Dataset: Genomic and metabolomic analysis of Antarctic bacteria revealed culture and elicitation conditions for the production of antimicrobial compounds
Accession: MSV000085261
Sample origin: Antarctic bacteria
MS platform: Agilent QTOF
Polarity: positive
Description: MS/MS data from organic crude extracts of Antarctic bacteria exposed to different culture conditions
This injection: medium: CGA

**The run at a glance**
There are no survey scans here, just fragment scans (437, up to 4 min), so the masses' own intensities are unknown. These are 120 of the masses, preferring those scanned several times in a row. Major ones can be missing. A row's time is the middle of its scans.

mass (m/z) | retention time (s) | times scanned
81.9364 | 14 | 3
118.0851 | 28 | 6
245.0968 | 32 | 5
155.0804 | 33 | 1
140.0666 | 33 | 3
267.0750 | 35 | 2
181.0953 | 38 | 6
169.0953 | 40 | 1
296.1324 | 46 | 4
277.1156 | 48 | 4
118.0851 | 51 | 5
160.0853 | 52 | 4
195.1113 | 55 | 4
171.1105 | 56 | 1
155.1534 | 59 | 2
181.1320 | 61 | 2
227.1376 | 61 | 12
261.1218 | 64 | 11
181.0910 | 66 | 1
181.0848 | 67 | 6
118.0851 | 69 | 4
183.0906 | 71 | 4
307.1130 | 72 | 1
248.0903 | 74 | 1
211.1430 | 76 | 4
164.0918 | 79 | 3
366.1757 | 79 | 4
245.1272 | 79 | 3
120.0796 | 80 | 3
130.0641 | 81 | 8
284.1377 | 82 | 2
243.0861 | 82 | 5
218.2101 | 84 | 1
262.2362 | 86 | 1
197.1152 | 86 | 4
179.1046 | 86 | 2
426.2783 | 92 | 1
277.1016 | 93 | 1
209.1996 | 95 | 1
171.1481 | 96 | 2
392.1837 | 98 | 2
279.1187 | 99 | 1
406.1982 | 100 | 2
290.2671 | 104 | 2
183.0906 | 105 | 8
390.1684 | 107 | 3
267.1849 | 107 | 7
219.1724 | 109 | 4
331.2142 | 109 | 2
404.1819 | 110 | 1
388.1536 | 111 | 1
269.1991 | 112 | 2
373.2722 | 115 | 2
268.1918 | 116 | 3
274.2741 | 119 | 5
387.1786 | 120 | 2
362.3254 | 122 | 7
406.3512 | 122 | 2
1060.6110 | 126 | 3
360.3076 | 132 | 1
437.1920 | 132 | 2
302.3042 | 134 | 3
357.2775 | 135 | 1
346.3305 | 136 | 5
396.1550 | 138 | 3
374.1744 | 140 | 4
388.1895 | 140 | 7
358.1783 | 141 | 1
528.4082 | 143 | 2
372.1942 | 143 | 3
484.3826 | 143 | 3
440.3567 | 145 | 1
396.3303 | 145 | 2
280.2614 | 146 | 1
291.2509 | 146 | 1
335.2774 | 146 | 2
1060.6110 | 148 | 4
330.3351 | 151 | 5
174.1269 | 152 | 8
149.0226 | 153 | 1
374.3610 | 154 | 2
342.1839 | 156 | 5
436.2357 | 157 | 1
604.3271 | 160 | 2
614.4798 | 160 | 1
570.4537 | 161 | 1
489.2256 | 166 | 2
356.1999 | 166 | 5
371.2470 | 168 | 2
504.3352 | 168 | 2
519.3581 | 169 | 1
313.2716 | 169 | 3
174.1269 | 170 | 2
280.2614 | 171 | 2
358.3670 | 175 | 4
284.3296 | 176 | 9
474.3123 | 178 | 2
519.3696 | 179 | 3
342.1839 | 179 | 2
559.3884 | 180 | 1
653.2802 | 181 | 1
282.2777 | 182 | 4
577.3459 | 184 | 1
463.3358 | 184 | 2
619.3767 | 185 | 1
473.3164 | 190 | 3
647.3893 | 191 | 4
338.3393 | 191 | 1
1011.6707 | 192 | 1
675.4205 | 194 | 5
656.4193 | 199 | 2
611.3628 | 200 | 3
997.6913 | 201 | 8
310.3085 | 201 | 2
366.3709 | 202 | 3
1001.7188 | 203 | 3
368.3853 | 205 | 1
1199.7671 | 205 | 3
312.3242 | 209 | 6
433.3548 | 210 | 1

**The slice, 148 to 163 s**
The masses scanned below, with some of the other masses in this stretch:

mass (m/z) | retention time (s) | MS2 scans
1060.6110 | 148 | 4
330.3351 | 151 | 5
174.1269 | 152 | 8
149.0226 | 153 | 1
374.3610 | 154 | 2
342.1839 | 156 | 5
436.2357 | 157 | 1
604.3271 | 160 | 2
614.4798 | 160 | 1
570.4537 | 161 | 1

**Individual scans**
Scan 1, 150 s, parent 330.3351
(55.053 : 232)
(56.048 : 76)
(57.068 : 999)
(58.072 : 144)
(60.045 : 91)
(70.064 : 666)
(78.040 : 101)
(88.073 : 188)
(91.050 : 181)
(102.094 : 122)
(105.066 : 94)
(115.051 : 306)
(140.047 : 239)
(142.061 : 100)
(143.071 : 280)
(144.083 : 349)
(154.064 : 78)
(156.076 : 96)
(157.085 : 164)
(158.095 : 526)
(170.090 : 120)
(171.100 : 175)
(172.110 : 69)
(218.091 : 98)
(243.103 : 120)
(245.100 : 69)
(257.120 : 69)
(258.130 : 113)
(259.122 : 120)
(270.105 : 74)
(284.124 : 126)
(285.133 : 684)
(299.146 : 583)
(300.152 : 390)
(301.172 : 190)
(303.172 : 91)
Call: Composition C20H44NO2+; not identified further. A better scan would help confirm this. Some main peaks are unassigned, so the spectrum may be mixed.

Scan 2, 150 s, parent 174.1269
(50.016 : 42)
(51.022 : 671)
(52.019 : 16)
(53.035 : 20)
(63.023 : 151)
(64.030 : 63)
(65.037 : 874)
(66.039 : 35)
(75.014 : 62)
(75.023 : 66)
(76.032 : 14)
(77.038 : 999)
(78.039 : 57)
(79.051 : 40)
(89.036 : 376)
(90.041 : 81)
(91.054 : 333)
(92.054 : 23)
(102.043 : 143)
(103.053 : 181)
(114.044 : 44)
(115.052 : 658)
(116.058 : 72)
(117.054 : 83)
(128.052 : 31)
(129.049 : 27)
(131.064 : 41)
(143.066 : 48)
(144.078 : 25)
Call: Composition C12H16N+; not identified further.
Peaks:
  51.022 C4H3+ loss of C8H13N
  63.023 C5H3+ loss of C7H13N
  65.037 C5H5+ loss of C7H11N
  77.038 C6H5+ loss of C6H11N
  91.054 C7H7+ loss of C5H9N
  103.053 C8H7+ loss of C4H9N

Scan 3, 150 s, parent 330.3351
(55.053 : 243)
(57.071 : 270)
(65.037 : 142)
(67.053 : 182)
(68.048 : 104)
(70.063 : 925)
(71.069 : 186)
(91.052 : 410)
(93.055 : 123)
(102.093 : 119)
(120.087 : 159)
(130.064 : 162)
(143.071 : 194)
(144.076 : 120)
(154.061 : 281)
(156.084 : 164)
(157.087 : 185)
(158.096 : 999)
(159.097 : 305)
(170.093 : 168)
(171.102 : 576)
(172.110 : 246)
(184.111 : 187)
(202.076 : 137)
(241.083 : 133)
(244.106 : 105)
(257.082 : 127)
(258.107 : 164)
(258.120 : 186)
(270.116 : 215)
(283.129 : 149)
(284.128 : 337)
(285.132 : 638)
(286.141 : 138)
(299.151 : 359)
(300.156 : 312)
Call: Composition C20H44NO2+; not identified further. A better scan would help confirm this. Some main peaks are unassigned, so the spectrum may be mixed.

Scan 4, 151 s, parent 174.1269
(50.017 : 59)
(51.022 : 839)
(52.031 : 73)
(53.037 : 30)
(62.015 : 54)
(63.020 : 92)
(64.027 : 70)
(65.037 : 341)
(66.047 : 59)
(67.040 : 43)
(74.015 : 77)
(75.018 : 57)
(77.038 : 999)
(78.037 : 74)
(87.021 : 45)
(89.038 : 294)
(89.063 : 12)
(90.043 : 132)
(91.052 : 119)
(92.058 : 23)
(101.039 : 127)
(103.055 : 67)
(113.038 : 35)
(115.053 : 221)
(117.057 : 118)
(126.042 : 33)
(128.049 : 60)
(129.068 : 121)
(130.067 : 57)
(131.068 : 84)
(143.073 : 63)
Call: [M+H]+ of C12H15N; best candidate, uncertain: 2,2,4-Trimethyl-1,2-dihydroquinoline, CC1=CC(C)(C)Nc2ccccc21.
Peaks:
  51.022 C4H3+ loss of C8H13N
  65.037 C5H5+ loss of C7H11N
  77.038 C6H5+ loss of C6H11N
  89.038 C7H5+ loss of C5H11N
  101.039 C8H5+ loss of C4H11N
  103.055 C8H7+ loss of C4H9N
  115.053 C9H7+ loss of C3H9N
  129.068 C10H9+ loss of C2H7N
Chance of each structure for C12H15N [M+H]+:
  0.55 2,2,4-Trimethyl-1,2-dihydroquinoline, CC1=CC(C)(C)Nc2ccccc21
  0.45 none of these

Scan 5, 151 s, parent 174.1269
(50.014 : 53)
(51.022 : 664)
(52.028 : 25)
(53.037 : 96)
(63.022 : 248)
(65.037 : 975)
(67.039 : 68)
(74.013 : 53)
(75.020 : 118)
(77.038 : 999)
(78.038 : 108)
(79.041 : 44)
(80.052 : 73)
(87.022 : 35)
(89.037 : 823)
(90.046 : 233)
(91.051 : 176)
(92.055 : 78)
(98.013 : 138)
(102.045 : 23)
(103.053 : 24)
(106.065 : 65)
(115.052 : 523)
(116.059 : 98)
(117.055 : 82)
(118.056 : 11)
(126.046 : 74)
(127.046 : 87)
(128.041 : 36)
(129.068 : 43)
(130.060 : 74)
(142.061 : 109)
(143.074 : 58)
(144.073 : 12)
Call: Composition C12H16N+; not identified further.
Peaks:
  51.022 C4H3+ loss of C8H13N
  53.037 C4H5+ loss of C8H11N
  63.022 C5H3+ loss of C7H13N
  65.037 C5H5+ loss of C7H11N
  77.038 C6H5+ loss of C6H11N
  89.037 C7H5+ loss of C5H11N
  106.065 C7H8N+ loss of C5H8
  129.068 C10H9+ loss of C2H7N

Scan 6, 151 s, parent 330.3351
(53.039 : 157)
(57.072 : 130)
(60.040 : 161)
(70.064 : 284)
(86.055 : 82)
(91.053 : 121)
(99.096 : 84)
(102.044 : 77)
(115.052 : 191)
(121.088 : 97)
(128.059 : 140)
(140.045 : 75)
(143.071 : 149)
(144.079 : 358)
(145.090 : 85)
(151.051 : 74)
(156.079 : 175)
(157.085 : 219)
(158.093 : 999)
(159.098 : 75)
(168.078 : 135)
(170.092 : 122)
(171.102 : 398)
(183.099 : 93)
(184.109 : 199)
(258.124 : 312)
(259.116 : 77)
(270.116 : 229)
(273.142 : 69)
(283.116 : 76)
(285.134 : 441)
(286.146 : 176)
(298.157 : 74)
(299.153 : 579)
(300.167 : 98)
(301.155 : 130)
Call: Composition C20H44NO2+; not identified further. A better scan would help confirm this. Some main peaks are unassigned, so the spectrum may be mixed.

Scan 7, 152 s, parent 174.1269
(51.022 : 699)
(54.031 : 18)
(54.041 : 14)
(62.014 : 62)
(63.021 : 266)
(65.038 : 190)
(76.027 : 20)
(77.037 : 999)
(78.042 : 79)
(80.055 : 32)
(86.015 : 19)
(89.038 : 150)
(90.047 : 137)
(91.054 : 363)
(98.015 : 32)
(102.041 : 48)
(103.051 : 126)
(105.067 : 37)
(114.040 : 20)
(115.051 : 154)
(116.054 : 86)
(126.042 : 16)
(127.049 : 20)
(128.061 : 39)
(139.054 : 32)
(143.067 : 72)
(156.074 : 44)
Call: Composition C12H16N+; not identified further.
Peaks:
  51.022 C4H3+ loss of C8H13N
  63.021 C5H3+ loss of C7H13N
  65.038 C5H5+ loss of C7H11N
  77.037 C6H5+ loss of C6H11N
  89.038 C7H5+ loss of C5H11N
  91.054 C7H7+ loss of C5H9N

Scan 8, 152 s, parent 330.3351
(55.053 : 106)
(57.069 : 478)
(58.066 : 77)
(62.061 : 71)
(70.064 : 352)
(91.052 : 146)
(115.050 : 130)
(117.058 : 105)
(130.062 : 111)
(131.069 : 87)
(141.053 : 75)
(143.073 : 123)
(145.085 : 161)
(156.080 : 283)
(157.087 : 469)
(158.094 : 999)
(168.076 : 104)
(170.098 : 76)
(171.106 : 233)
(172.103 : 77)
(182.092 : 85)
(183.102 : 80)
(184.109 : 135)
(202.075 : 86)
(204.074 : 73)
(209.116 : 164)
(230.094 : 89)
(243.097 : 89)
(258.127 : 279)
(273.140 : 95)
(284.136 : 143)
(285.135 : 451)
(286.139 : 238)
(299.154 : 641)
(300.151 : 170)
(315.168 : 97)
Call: Composition C20H44NO2+; not identified further. A better scan would help confirm this. Some main peaks are unassigned, so the spectrum may be mixed.

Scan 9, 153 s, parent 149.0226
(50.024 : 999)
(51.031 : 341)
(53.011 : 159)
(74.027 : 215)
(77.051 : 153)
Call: Ion formula probably C8H5O3+. Some main peaks are unassigned, so the spectrum may be mixed.

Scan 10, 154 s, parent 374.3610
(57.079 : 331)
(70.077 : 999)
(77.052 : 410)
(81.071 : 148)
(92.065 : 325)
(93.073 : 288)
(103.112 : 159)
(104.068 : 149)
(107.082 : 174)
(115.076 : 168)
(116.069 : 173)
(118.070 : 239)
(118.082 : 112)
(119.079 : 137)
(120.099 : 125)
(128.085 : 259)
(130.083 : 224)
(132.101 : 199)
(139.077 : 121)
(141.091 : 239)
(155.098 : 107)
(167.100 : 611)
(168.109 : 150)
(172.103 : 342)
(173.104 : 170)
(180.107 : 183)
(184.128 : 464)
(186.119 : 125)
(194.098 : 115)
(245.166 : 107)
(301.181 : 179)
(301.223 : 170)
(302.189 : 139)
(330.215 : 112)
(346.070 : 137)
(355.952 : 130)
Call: Ion formula probably C22H48NO3+. Another ion of the same compound would help confirm this. Some main peaks are unassigned, so the spectrum may be mixed.

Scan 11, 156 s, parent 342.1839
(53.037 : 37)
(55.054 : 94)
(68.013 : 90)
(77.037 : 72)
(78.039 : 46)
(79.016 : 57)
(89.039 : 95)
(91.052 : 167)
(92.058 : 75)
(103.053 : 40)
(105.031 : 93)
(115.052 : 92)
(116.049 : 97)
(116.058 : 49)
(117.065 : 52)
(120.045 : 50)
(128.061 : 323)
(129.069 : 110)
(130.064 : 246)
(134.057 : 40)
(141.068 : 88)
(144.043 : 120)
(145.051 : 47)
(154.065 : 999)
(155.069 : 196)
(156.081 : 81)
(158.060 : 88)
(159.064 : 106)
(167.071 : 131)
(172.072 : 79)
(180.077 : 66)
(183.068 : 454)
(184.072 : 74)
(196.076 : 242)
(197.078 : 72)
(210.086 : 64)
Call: Small ions: 156.081 C11H10N+, 89.039 C7H5+, 68.013 C3H2NO+, 55.054 C4H7+. Tentative formulas, best first: C16H28N3O3S+ 0.20.

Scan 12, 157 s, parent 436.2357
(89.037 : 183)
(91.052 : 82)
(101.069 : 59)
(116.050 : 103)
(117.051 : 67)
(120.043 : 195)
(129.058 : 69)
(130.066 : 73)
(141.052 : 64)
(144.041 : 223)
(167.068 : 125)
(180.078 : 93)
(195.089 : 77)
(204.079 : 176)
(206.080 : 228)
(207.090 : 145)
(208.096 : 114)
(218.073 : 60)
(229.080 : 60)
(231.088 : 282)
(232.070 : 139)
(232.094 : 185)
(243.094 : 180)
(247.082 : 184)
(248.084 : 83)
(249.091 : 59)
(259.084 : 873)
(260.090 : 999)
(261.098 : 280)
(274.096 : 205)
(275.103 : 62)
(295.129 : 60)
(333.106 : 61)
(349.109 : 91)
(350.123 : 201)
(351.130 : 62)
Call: Small ions: 116.050 C8H6N+, 101.069 C4H9N2O+.

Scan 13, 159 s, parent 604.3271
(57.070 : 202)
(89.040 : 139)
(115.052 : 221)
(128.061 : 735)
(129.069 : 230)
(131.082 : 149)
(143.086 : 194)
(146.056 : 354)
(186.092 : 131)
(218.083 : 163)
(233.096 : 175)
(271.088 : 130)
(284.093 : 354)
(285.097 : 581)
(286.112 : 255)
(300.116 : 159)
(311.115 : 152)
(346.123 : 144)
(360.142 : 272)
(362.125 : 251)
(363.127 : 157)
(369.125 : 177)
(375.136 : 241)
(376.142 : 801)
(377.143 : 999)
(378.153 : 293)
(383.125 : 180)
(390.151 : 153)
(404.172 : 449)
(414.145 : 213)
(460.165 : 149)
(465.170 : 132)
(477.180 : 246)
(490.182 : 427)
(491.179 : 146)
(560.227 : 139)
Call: Small ions: 143.086 C11H11+, 57.070 C4H9+.

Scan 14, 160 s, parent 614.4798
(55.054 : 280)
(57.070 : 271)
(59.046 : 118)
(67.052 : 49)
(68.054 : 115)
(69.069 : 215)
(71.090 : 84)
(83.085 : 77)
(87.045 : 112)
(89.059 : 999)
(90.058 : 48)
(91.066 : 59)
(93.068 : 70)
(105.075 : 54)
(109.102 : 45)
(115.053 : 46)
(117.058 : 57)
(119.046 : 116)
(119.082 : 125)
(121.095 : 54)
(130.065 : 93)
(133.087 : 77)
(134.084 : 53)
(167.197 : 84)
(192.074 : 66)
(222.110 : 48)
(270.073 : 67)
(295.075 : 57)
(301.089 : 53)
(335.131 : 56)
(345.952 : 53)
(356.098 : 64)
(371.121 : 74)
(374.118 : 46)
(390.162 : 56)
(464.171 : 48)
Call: Ion formula probably C31H68NO10+.
Peaks:
  55.054 C4H7+
  57.070 C4H9+
  67.052 C5H7+
  69.069 C5H9+
  83.085 C6H11+
  87.045 C4H7O2+
  89.059 C4H9O2+
  93.068 C7H9+
  109.102 C8H13+
  115.053 C9H7+
  222.110 C12H16NO3+
Chance of each structure for C31H64O10 [M+NH4]+:
  0.37 CCCCCCCCCCCCCOCCOCCOCCOCCOCCOCCOCCOCCOCCO
  0.63 none of these

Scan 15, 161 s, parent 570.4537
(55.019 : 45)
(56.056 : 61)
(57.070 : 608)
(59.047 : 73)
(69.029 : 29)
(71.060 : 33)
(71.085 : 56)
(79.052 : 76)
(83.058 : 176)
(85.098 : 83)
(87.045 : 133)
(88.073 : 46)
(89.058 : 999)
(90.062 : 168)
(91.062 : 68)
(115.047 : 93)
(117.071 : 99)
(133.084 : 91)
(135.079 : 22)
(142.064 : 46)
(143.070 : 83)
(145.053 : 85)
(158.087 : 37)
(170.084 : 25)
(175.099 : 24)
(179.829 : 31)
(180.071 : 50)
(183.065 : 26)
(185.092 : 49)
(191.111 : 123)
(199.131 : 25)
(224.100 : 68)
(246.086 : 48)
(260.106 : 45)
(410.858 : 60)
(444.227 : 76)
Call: Tentatively CCCCCCCCCCCCOCCCOCCOCCOCCOCCOCCOCCOCCO or a related isomer (C29H60O9, [M+NH4]+). Likely class: Organooxygen compounds. A better scan would help confirm this.
Peaks:
  55.019 C3H3O+
  57.070 C4H9+
  71.085 C5H11+
  87.045 C4H7O2+
  89.058 C4H9O2+
  143.070 C7H11O3+

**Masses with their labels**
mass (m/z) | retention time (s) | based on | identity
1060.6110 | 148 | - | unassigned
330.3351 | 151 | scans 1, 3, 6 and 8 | probably C20H44NO2+ (the spectrum may be mixed)
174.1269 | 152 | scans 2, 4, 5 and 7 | tentatively 2,2,4-Trimethyl-1,2-dihydroquinoline, C12H15N [M+H]+, usually a lab contaminant
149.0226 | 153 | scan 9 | tentatively C8H5O3+ (the spectrum may be mixed)
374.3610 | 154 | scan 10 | tentatively C22H48NO3+ (the spectrum may be mixed)
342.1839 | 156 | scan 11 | unassigned
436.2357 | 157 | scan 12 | unassigned
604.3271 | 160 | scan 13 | unassigned
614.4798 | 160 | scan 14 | tentatively C31H68NO10+
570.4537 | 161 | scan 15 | tentatively CCCCCCCCCCCCOCCCOCCOCCOCCOCCOCCOCCOCCO or an isomer, C29H60O9 [M+NH4]+, usually a lab contaminant